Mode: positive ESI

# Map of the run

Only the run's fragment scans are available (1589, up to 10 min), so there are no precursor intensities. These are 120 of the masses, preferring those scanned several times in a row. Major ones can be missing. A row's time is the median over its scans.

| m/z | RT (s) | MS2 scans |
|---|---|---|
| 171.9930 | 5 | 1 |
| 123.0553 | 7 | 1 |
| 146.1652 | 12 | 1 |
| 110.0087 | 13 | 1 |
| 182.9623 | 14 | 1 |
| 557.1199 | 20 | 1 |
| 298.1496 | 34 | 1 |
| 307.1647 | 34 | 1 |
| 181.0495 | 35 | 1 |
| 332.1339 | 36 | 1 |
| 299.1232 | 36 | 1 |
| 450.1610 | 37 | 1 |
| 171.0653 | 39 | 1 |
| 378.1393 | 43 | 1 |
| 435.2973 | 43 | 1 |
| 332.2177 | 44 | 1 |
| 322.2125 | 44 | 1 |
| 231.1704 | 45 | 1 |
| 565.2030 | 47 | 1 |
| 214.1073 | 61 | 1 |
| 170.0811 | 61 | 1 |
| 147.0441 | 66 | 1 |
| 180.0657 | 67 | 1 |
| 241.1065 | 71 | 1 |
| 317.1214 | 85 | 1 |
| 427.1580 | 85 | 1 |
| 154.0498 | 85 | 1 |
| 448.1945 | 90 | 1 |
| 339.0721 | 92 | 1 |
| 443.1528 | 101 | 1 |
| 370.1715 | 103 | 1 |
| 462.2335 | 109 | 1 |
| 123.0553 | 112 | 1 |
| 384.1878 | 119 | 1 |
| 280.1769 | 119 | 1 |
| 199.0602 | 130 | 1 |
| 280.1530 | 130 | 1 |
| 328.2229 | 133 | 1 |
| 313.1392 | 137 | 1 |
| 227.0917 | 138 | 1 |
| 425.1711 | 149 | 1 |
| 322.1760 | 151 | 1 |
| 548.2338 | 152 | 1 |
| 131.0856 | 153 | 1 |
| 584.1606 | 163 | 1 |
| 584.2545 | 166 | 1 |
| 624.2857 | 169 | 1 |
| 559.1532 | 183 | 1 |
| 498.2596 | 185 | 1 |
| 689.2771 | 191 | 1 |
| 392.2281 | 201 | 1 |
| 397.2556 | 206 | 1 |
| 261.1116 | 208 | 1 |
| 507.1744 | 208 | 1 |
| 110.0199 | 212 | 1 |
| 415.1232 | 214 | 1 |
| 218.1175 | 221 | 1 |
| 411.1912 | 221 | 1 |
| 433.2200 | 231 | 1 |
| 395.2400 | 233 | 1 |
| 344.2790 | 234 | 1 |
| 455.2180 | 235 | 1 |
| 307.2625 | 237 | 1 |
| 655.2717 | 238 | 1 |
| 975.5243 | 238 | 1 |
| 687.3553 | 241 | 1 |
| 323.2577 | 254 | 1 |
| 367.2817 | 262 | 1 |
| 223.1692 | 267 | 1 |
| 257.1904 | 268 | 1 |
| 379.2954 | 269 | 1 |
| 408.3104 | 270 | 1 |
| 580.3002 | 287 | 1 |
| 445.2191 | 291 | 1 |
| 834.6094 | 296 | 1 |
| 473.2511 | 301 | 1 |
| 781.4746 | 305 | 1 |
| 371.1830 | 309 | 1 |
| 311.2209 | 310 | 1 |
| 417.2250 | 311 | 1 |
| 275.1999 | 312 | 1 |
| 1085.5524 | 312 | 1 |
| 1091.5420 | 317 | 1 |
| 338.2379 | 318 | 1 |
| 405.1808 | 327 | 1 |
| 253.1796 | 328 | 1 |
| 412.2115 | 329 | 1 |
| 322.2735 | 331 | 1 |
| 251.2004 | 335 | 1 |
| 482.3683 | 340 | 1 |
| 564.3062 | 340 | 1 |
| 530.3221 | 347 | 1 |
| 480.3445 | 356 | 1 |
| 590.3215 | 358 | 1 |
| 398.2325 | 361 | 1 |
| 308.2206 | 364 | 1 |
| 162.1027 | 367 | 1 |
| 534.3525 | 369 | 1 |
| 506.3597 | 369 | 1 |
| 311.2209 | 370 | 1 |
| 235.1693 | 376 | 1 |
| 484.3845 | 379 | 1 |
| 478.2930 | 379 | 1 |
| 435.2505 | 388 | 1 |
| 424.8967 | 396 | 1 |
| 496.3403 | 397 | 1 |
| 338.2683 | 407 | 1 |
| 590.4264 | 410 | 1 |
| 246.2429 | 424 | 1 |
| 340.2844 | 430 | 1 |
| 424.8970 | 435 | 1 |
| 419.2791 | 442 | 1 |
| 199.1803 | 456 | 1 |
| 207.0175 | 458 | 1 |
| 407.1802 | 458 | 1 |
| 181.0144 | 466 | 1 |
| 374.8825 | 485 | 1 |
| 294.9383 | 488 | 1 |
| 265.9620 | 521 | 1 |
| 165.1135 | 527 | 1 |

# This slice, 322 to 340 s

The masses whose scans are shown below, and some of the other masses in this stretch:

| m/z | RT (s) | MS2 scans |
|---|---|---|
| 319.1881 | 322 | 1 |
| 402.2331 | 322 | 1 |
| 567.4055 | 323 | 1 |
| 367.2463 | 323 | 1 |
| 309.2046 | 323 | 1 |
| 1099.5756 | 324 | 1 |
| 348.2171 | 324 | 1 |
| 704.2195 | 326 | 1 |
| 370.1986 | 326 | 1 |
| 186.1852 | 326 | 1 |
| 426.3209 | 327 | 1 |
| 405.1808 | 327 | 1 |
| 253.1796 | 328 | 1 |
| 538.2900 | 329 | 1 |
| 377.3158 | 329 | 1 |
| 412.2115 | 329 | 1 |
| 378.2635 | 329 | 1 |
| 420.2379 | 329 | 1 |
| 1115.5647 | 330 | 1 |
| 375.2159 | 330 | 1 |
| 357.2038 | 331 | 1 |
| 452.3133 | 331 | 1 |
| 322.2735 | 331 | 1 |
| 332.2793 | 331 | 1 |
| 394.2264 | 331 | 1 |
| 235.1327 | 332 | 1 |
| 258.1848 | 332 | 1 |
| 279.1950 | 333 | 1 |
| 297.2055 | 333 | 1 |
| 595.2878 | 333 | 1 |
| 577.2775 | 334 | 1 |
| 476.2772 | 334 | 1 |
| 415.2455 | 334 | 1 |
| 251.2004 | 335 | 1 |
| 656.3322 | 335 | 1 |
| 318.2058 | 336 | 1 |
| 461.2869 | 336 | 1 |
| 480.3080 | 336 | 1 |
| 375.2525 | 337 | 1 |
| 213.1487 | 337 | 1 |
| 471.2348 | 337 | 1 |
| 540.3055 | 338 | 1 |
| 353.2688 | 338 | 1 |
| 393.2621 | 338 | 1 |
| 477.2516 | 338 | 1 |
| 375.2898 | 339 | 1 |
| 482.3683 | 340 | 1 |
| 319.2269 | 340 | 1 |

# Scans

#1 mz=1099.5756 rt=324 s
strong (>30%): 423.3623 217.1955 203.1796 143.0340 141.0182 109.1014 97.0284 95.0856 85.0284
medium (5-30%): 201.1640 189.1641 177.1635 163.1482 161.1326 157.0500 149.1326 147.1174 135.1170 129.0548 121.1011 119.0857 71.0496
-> By mass alone: 163.1482 C12H19+, 161.1326 C12H17+, 149.1326 C11H17+, 147.1174 C11H15+, 135.1170 C10H15+, 129.0548 C6H9O3+, 121.1011 C9H13+, 119.0857 C9H11+, 109.1014 C8H13+, 95.0856 C7H11+, 85.0284 C4H5O2+, 71.0496 C4H7O+.

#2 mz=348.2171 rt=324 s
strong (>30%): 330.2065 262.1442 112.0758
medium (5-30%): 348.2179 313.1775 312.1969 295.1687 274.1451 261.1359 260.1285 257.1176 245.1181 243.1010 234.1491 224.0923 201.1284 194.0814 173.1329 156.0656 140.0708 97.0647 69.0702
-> Composition C20H30NO4+; not identified further. (p = 0.99).
Annotated peaks:
- 348.2179 C20H30NO4+ (precursor)
- 330.2065 C20H28NO3+
- 312.1969 C20H26NO2+
- 295.1687 C20H23O2+
- 274.1451 C16H20NO3+
- 262.1442 C15H20NO3+
- 261.1359 C15H19NO3+•
- 260.1285 C15H18NO3+
- 245.1181 C15H17O3+
- 234.1491 C14H20NO2+
- 224.0923 C11H14NO4+
- 201.1284 C14H17O+
- 194.0814 C10H12NO3+
- 173.1329 C13H17+
- 156.0656 C7H10NO3+
- 140.0708 C7H10NO2+
- 112.0758 C6H10NO+
- 97.0647 C6H9O+
- 69.0702 C5H9+

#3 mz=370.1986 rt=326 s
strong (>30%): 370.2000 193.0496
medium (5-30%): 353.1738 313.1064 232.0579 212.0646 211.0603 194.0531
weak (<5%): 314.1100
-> Composition C20H29NNaO4+; not identified further. Another ion of the same compound would help confirm this. (p = 0.97).
Annotated peaks:
- 370.2000 C20H29NNaO4+ (precursor)
- 353.1738 C20H26NaO4+
- 232.0579 C10H11NNaO4+
- 211.0603 C11H10NNaO2+•
- 193.0496 C10H9O4+

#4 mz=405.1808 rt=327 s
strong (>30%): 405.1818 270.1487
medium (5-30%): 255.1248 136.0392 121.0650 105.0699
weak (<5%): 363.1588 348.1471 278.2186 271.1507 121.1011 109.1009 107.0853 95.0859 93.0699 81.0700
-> Tentative composition C24H25N2O4+. (p = 0.76).
Annotated peaks:
- 405.1818 C24H25N2O4+ (precursor)
- 363.1588 C23H23O4+
- 270.1487 C17H20NO2+
- 255.1248 C16H17NO2+•
- 136.0392 C7H6NO2+
- 121.1011 C9H13+
- 121.0650 C8H9O+
- 105.0699 C8H9+
- 95.0859 C7H11+
- 93.0699 C7H9+
- 81.0700 C6H9+

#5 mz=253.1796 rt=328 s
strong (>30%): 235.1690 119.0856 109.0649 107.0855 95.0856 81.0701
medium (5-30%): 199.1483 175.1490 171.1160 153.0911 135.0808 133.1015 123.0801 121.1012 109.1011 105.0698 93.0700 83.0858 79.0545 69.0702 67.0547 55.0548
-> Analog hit: FA 18:3;O | [M+H]+ | delta -42.0470 | -C3H6. Likely C15H24O3, observed as [M+H]+. The link is tentative.
Annotated peaks:
- 235.1690 C15H23O2+
- 175.1490 C13H19+
- 171.1160 C13H15+
- 135.0808 C9H11O+
- 133.1015 C10H13+
- 123.0801 C8H11O+
- 121.1012 C9H13+
- 119.0856 C9H11+
- 109.1011 C8H13+
- 109.0649 C7H9O+
- 107.0855 C8H11+
- 105.0698 C8H9+
- 95.0856 C7H11+
- 93.0700 C7H9+
- 83.0858 C6H11+
- 81.0701 C6H9+
- 79.0545 C6H7+
- 69.0702 C5H9+
- 67.0547 C5H7+
- 55.0548 C4H7+

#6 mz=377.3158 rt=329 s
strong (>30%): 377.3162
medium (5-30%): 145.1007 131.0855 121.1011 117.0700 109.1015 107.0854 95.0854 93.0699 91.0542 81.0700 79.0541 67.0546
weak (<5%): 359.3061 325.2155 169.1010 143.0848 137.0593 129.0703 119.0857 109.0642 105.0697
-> Candidate ion formulas, none certain: C23H41N2O2+, score 0.89. If right, neutral C23H40N2O2, [M+H]+. If C23H41N2O2+: peaks explained: 359.3061 C23H39N2O+, 169.1010 C13H13+, 145.1007 C11H13+, 143.0848 C11H11+, 137.0593 C8H9O2+, 131.0855 C10H11+, 129.0703 C10H9+, 121.1011 C9H13+, 119.0857 C9H11+, 117.0700 C9H9+, 109.1015 C8H13+, 109.0642 C7H9O+, 107.0854 C8H11+, 105.0697 C8H9+, 95.0854 C7H11+, 93.0699 C7H9+, 91.0542 C7H7+, 81.0700 C6H9+, 79.0541 C6H7+, 67.0546 C5H7+. Losses from the precursor: H2O to 359.3061.

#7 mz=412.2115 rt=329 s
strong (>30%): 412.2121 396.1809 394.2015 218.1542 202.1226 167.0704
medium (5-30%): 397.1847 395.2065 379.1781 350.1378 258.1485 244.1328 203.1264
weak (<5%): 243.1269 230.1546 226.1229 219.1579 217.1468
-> Composition C24H30NO5+; not identified further. (p = 0.94).
Annotated peaks:
- 412.2121 C24H30NO5+ (precursor)
- 396.1809 C23H26NO5+
- 394.2015 C24H28NO4+
- 379.1781 C23H25NO4+•
- 350.1378 C21H20NO4+
- 258.1485 C16H20NO2+
- 244.1328 C15H18NO2+
- 230.1546 C15H20NO+
- 226.1229 C15H16NO+
- 218.1542 C14H20NO+
- 202.1226 C13H16NO+
- 167.0704 C9H11O3+

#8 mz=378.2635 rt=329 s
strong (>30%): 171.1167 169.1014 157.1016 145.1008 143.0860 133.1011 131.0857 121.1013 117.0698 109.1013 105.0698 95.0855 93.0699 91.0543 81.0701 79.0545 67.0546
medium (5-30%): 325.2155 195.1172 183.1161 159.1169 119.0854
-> Likely formula C22H32O4 ([M+NH4]+, ion C22H36NO4+). (p = 0.94).
Chance of each structure for C22H32O4 [M+NH4]+:
- Iloprost, CC#CCC(C)C(O)C=CC1C(O)CC2CC(=CCCCC(=O)O)CC21 23%
- not listed 77%
Annotated peaks:
- 325.2155 C22H29O2+
- 195.1172 C15H15+
- 183.1161 C14H15+
- 171.1167 C13H15+
- 169.1014 C13H13+
- 159.1169 C12H15+
- 157.1016 C12H13+
- 145.1008 C11H13+
- 143.0860 C11H11+
- 133.1011 C10H13+
- 131.0857 C10H11+
- 121.1013 C9H13+
- 119.0854 C9H11+
- 117.0698 C9H9+
- 109.1013 C8H13+
- 105.0698 C8H9+
- 95.0855 C7H11+
- 93.0699 C7H9+
- 91.0543 C7H7+
- 81.0701 C6H9+
- 79.0545 C6H7+
- 67.0546 C5H7+

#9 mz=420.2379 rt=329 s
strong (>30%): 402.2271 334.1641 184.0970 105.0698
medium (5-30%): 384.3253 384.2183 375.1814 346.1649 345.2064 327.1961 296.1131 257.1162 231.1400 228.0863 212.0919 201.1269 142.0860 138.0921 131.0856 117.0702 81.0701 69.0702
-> Likely formula C23H33NO6 ([M+H]+, ion C23H34NO6+). (p = 0.90).
Annotated peaks:
- 402.2271 C23H32NO5+
- 384.2183 C23H30NO4+
- 375.1814 C21H27O6+
- 346.1649 C19H24NO5+
- 345.2064 C21H29O4+
- 334.1641 C18H24NO5+
- 327.1961 C21H27O3+
- 296.1131 C14H18NO6+
- 257.1162 C16H17O3+
- 228.0863 C10H14NO5+
- 212.0919 C10H14NO4+
- 201.1269 C14H17O+
- 184.0970 C9H14NO3+
- 142.0860 C7H12NO2+
- 138.0921 C8H12NO+
- 131.0856 C10H11+
- 117.0702 C9H9+
- 105.0698 C8H9+
- 81.0701 C6H9+
- 69.0702 C5H9+

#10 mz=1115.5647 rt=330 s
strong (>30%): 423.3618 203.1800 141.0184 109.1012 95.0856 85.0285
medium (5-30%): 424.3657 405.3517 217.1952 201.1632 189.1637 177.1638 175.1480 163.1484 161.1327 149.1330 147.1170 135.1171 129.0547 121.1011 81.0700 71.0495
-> By mass alone: 163.1484 C12H19+, 161.1327 C12H17+, 149.1330 C11H17+, 147.1170 C11H15+, 135.1171 C10H15+, 129.0547 C6H9O3+, 121.1011 C9H13+, 109.1012 C8H13+, 95.0856 C7H11+, 85.0285 C4H5O2+, 81.0700 C6H9+, 71.0495 C4H7O+.

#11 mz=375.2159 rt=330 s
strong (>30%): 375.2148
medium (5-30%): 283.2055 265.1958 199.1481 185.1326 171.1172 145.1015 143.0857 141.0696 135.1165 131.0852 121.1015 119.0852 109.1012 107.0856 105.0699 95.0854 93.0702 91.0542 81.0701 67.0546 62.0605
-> Composition C22H31O5+; not identified further. (p = 0.96).
Annotated peaks:
- 375.2148 C22H31O5+ (precursor)
- 283.2055 C20H27O+
- 265.1958 C20H25+
- 199.1481 C15H19+
- 185.1326 C14H17+
- 171.1172 C13H15+
- 145.1015 C11H13+
- 143.0857 C11H11+
- 141.0696 C11H9+
- 135.1165 C10H15+
- 131.0852 C10H11+
- 121.1015 C9H13+
- 119.0852 C9H11+
- 109.1012 C8H13+
- 107.0856 C8H11+
- 105.0699 C8H9+
- 95.0854 C7H11+
- 93.0702 C7H9+
- 91.0542 C7H7+
- 81.0701 C6H9+
- 67.0546 C5H7+

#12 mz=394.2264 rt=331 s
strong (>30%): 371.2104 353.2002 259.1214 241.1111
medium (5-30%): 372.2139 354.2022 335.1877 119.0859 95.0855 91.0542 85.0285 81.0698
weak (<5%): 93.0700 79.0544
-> By mass alone: 119.0859 C9H11+, 95.0855 C7H11+, 91.0542 C7H7+, 85.0285 C4H5O2+, 81.0698 C6H9+.

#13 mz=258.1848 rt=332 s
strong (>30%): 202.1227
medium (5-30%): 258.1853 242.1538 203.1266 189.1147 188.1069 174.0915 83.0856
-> Likely formula C17H23NO ([M+H]+, ion C17H24NO+). (p = 0.77).
Annotated peaks:
- 258.1853 C17H24NO+ (precursor)
- 242.1538 C16H20NO+
- 202.1227 C13H16NO+
- 188.1069 C12H14NO+
- 174.0915 C11H12NO+
- 83.0856 C6H11+

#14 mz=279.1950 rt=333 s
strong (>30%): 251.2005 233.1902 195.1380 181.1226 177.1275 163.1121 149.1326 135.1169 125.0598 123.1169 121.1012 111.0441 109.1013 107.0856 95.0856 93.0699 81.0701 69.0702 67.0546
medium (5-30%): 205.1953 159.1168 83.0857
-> Composition C17H27O3+; not identified further. (p = 0.96).
Annotated peaks:
- 251.2005 C16H27O2+
- 233.1902 C16H25O+
- 205.1953 C15H25+
- 195.1380 C12H19O2+
- 181.1226 C11H17O2+
- 177.1275 C12H17O+
- 163.1121 C11H15O+
- 159.1168 C12H15+
- 149.1326 C11H17+
- 135.1169 C10H15+
- 125.0598 C7H9O2+
- 123.1169 C9H15+
- 121.1012 C9H13+
- 111.0441 C6H7O2+
- 109.1013 C8H13+
- 107.0856 C8H11+
- 95.0856 C7H11+
- 93.0699 C7H9+
- 83.0857 C6H11+
- 81.0701 C6H9+
- 69.0702 C5H9+
- 67.0546 C5H7+

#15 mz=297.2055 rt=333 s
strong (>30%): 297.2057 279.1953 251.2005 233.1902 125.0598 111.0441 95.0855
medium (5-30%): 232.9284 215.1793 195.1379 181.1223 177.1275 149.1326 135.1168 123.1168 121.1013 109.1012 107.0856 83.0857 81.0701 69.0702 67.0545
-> Composition C17H29O4+; not identified further. (p = 0.99).
Annotated peaks:
- 297.2057 C17H29O4+ (precursor)
- 279.1953 C17H27O3+
- 251.2005 C16H27O2+
- 233.1902 C16H25O+
- 215.1793 C16H23+
- 195.1379 C12H19O2+
- 181.1223 C11H17O2+
- 177.1275 C12H17O+
- 149.1326 C11H17+
- 135.1168 C10H15+
- 125.0598 C7H9O2+
- 123.1168 C9H15+
- 121.1013 C9H13+
- 111.0441 C6H7O2+
- 109.1012 C8H13+
- 107.0856 C8H11+
- 95.0855 C7H11+
- 83.0857 C6H11+
- 81.0701 C6H9+
- 69.0702 C5H9+
- 67.0545 C5H7+

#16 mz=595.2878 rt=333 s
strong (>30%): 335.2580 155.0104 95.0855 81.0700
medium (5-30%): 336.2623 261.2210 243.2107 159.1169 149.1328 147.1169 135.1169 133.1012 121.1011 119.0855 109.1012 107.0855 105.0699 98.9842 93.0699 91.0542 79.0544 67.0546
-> Tentatively the lipid LPI 18:3 (C27H47O12P, [M+H]+). (p = 0.63).
Annotated peaks:
- 335.2580 C21H35O3+
- 261.2210 C18H29O+
- 243.2107 C18H27+
- 159.1169 C12H15+
- 155.0104 C3H8O5P+
- 149.1328 C11H17+
- 147.1169 C11H15+
- 135.1169 C10H15+
- 133.1012 C10H13+
- 121.1011 C9H13+
- 119.0855 C9H11+
- 109.1012 C8H13+
- 107.0855 C8H11+
- 105.0699 C8H9+
- 98.9842 H4O4P+
- 95.0855 C7H11+
- 93.0699 C7H9+
- 91.0542 C7H7+
- 81.0700 C6H9+
- 79.0544 C6H7+
- 67.0546 C5H7+

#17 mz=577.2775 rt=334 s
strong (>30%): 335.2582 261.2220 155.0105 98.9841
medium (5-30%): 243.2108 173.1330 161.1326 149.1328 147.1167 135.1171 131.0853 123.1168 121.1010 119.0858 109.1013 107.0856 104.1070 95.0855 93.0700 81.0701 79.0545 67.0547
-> Elutes with scan 16, and together they fit one molecule, C27H47O12P, as [M+H]+ there and [M+H-H2O]+ here. The ion is then C27H46O11P+.
Annotated peaks:
- 335.2582 C21H35O3+
- 261.2220 C18H29O+
- 243.2108 C18H27+
- 173.1330 C13H17+
- 161.1326 C12H17+
- 155.0105 C3H8O5P+
- 149.1328 C11H17+
- 147.1167 C11H15+
- 135.1171 C10H15+
- 131.0853 C10H11+
- 123.1168 C9H15+
- 121.1010 C9H13+
- 119.0858 C9H11+
- 109.1013 C8H13+
- 107.0856 C8H11+
- 98.9841 H4O4P+
- 95.0855 C7H11+
- 93.0700 C7H9+
- 81.0701 C6H9+
- 79.0545 C6H7+
- 67.0547 C5H7+

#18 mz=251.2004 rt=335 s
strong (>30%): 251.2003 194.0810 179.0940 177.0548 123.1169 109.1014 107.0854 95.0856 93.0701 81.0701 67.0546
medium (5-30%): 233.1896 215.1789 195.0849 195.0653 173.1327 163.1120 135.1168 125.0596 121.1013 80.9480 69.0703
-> Composition C16H27O2+; not identified further. (p = 1.00). Likely class: Fatty Acyls.
Annotated peaks:
- 251.2003 C16H27O2+ (precursor)
- 233.1896 C16H25O+
- 215.1789 C16H23+
- 173.1327 C13H17+
- 163.1120 C11H15O+
- 135.1168 C10H15+
- 125.0596 C7H9O2+
- 123.1169 C9H15+
- 121.1013 C9H13+
- 109.1014 C8H13+
- 107.0854 C8H11+
- 95.0856 C7H11+
- 93.0701 C7H9+
- 81.0701 C6H9+
- 69.0703 C5H9+
- 67.0546 C5H7+

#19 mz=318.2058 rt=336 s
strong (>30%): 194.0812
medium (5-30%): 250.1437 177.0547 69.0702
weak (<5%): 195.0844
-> Composition C19H28NO3+; not identified further. (p = 0.98).
Annotated peaks:
- 250.1437 C14H20NO3+
- 194.0812 C10H12NO3+
- 177.0547 C10H9O3+
- 69.0702 C5H9+

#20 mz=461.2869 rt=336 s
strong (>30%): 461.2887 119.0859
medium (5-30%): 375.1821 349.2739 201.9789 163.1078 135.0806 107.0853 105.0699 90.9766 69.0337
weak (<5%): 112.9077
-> Candidate ion formulas, none certain: C23H37N6O4+, score 0.12. By mass alone: 163.1078 C6H15N2O3+, 135.0806 C9H11O+, 119.0859 C9H11+, 107.0853 C8H11+, 105.0699 C8H9+, 69.0337 C4H5O+.

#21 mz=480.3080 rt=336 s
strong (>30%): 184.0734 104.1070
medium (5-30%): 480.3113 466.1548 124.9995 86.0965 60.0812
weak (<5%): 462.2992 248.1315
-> Lipid: LPC 15:1 (C23H46NO7P, [M+H]+). The chain is known only by its carbons and double bonds.
Annotated peaks:
- 480.3113 C23H47NO7P+ (precursor)
- 462.2992 C23H45NO6P+
- 184.0734 C5H15NO4P+
- 124.9995 C2H6O4P+
- 104.1070 C5H14NO+
- 86.0965 C5H12N+
- 60.0812 C3H10N+

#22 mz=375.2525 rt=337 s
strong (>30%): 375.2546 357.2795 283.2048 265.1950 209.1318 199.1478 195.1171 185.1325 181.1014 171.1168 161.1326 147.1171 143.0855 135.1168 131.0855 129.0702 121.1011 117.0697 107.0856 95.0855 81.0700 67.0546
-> Composition C23H35O4+; not identified further. (p = 0.93).
Annotated peaks:
- 375.2546 C23H35O4+ (precursor)
- 283.2048 C20H27O+
- 265.1950 C20H25+
- 199.1478 C15H19+
- 195.1171 C15H15+
- 185.1325 C14H17+
- 181.1014 C14H13+
- 171.1168 C13H15+
- 161.1326 C12H17+
- 147.1171 C11H15+
- 143.0855 C11H11+
- 135.1168 C10H15+
- 131.0855 C10H11+
- 129.0702 C10H9+
- 121.1011 C9H13+
- 117.0697 C9H9+
- 107.0856 C8H11+
- 95.0855 C7H11+
- 81.0700 C6H9+
- 67.0546 C5H7+

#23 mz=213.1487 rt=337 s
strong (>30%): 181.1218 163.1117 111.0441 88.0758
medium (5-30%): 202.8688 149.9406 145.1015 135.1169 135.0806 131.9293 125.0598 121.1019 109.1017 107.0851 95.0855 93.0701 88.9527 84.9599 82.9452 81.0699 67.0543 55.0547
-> Likely formula C12H20O3 ([M+H]+, ion C12H21O3+). (p = 0.94).
Chance of each structure for C12H20O3 [M+H]+:
- 3-hexylidene-4-methoxy-5-methyloxolan-2-one, CCCCCC=C1C(=O)OC(C)C1OC 6%
- 3-hexan-2-yl-4-(methoxymethyl)-2H-furan-5-one, CCCCC(C)C1=C(COC)C(=O)OC1 4%
- 5-methoxy-3,4-dimethyl-5-pentylfuran-2-one, CCCCCC1(OC)OC(=O)C(C)=C1C 4%
- not listed 86%
Annotated peaks:
- 181.1218 C11H17O2+
- 163.1117 C11H15O+
- 145.1015 C11H13+
- 135.1169 C10H15+
- 135.0806 C9H11O+
- 125.0598 C7H9O2+
- 121.1019 C9H13+
- 111.0441 C6H7O2+
- 109.1017 C8H13+
- 107.0851 C8H11+
- 95.0855 C7H11+
- 93.0701 C7H9+
- 81.0699 C6H9+
- 67.0543 C5H7+
- 55.0547 C4H7+

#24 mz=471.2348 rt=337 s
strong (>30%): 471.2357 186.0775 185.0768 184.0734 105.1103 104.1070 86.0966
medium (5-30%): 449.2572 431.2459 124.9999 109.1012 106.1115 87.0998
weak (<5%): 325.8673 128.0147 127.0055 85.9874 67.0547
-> By mass alone: 109.1012 C8H13+, 104.1070 C5H14NO+, 86.0966 C5H12N+. Commonly read as 104.1070 (choline), though other structures fit.

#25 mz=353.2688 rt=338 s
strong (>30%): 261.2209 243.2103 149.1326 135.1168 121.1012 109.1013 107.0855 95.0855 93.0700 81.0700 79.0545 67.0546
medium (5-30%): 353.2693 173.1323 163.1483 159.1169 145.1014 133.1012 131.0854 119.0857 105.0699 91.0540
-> [M+H]+ of MG 18:3, C21H36O4. (p = 0.93).
Annotated peaks:
- 353.2693 C21H37O4+ (precursor)
- 261.2209 C18H29O+
- 243.2103 C18H27+
- 173.1323 C13H17+
- 163.1483 C12H19+
- 159.1169 C12H15+
- 149.1326 C11H17+
- 145.1014 C11H13+
- 135.1168 C10H15+
- 133.1012 C10H13+
- 131.0854 C10H11+
- 121.1012 C9H13+
- 119.0857 C9H11+
- 109.1013 C8H13+
- 107.0855 C8H11+
- 105.0699 C8H9+
- 95.0855 C7H11+
- 93.0700 C7H9+
- 91.0540 C7H7+
- 81.0700 C6H9+
- 79.0545 C6H7+
- 67.0546 C5H7+

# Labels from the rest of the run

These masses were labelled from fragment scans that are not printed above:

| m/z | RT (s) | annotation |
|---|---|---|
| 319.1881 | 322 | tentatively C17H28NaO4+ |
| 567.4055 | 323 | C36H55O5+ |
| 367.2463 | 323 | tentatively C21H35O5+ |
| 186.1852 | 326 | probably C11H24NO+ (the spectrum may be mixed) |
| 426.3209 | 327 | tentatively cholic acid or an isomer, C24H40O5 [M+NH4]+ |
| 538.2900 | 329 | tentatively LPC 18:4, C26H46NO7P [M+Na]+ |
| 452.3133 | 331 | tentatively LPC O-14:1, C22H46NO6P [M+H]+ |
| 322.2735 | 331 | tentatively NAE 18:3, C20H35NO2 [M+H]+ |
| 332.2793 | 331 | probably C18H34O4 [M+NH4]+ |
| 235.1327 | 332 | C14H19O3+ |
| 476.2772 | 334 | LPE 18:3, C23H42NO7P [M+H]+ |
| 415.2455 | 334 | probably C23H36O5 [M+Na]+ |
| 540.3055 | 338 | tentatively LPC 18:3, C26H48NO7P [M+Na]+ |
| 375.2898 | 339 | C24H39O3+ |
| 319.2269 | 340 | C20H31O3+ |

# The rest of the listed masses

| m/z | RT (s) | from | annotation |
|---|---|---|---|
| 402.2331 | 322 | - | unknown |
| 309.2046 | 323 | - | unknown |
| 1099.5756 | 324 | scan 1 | unknown |
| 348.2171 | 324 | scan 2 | C20H30NO4+ |
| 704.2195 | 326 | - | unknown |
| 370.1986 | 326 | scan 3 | probably C20H29NNaO4+ |
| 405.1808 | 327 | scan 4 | tentatively C24H25N2O4+ |
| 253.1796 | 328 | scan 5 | probably C15H24O3 [M+H]+ |
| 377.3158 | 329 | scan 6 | unknown |
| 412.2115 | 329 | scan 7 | C24H30NO5+ |
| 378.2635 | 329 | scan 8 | probably C22H32O4 [M+NH4]+ |
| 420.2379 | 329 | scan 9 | probably C23H33NO6 [M+H]+ |
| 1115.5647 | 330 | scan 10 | unknown |
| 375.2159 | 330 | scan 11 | C22H31O5+ |
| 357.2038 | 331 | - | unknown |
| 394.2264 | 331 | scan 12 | unknown |
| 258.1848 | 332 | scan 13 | probably C17H23NO [M+H]+ |
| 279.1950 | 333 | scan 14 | C17H27O3+ |
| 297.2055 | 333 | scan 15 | C17H29O4+ |
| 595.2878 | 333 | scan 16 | tentatively LPI 18:3, C27H47O12P [M+H]+ |
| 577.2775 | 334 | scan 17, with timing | probably [M+H-H2O]+ of the molecule that gives 595.2878 (tentatively LPI 18:3) |
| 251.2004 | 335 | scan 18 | C16H27O2+ |
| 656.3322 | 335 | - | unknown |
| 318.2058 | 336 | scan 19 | C19H28NO3+ |
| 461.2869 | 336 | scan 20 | unknown |
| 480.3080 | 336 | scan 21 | LPC 15:1, C23H46NO7P [M+H]+ |
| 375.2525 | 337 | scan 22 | C23H35O4+ |
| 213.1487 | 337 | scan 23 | probably C12H20O3 [M+H]+ |
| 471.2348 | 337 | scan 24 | unknown |
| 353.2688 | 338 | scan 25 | MG 18:3, C21H36O4 [M+H]+ |
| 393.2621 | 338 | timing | probably [M+H]+ of the molecule that gives 415.2455 (C23H36O5) |
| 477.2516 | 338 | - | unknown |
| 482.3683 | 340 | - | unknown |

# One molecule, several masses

- At 333 s, 2 masses probably come from one molecule, tentatively LPI 18:3 (C27H47O12P): 595.2878 [M+H]+ and 577.2775 [M+H-H2O]+.
- At 334 s, 2 masses probably come from one molecule, C23H36O5: 415.2455 [M+Na]+ and 393.2621 [M+H]+.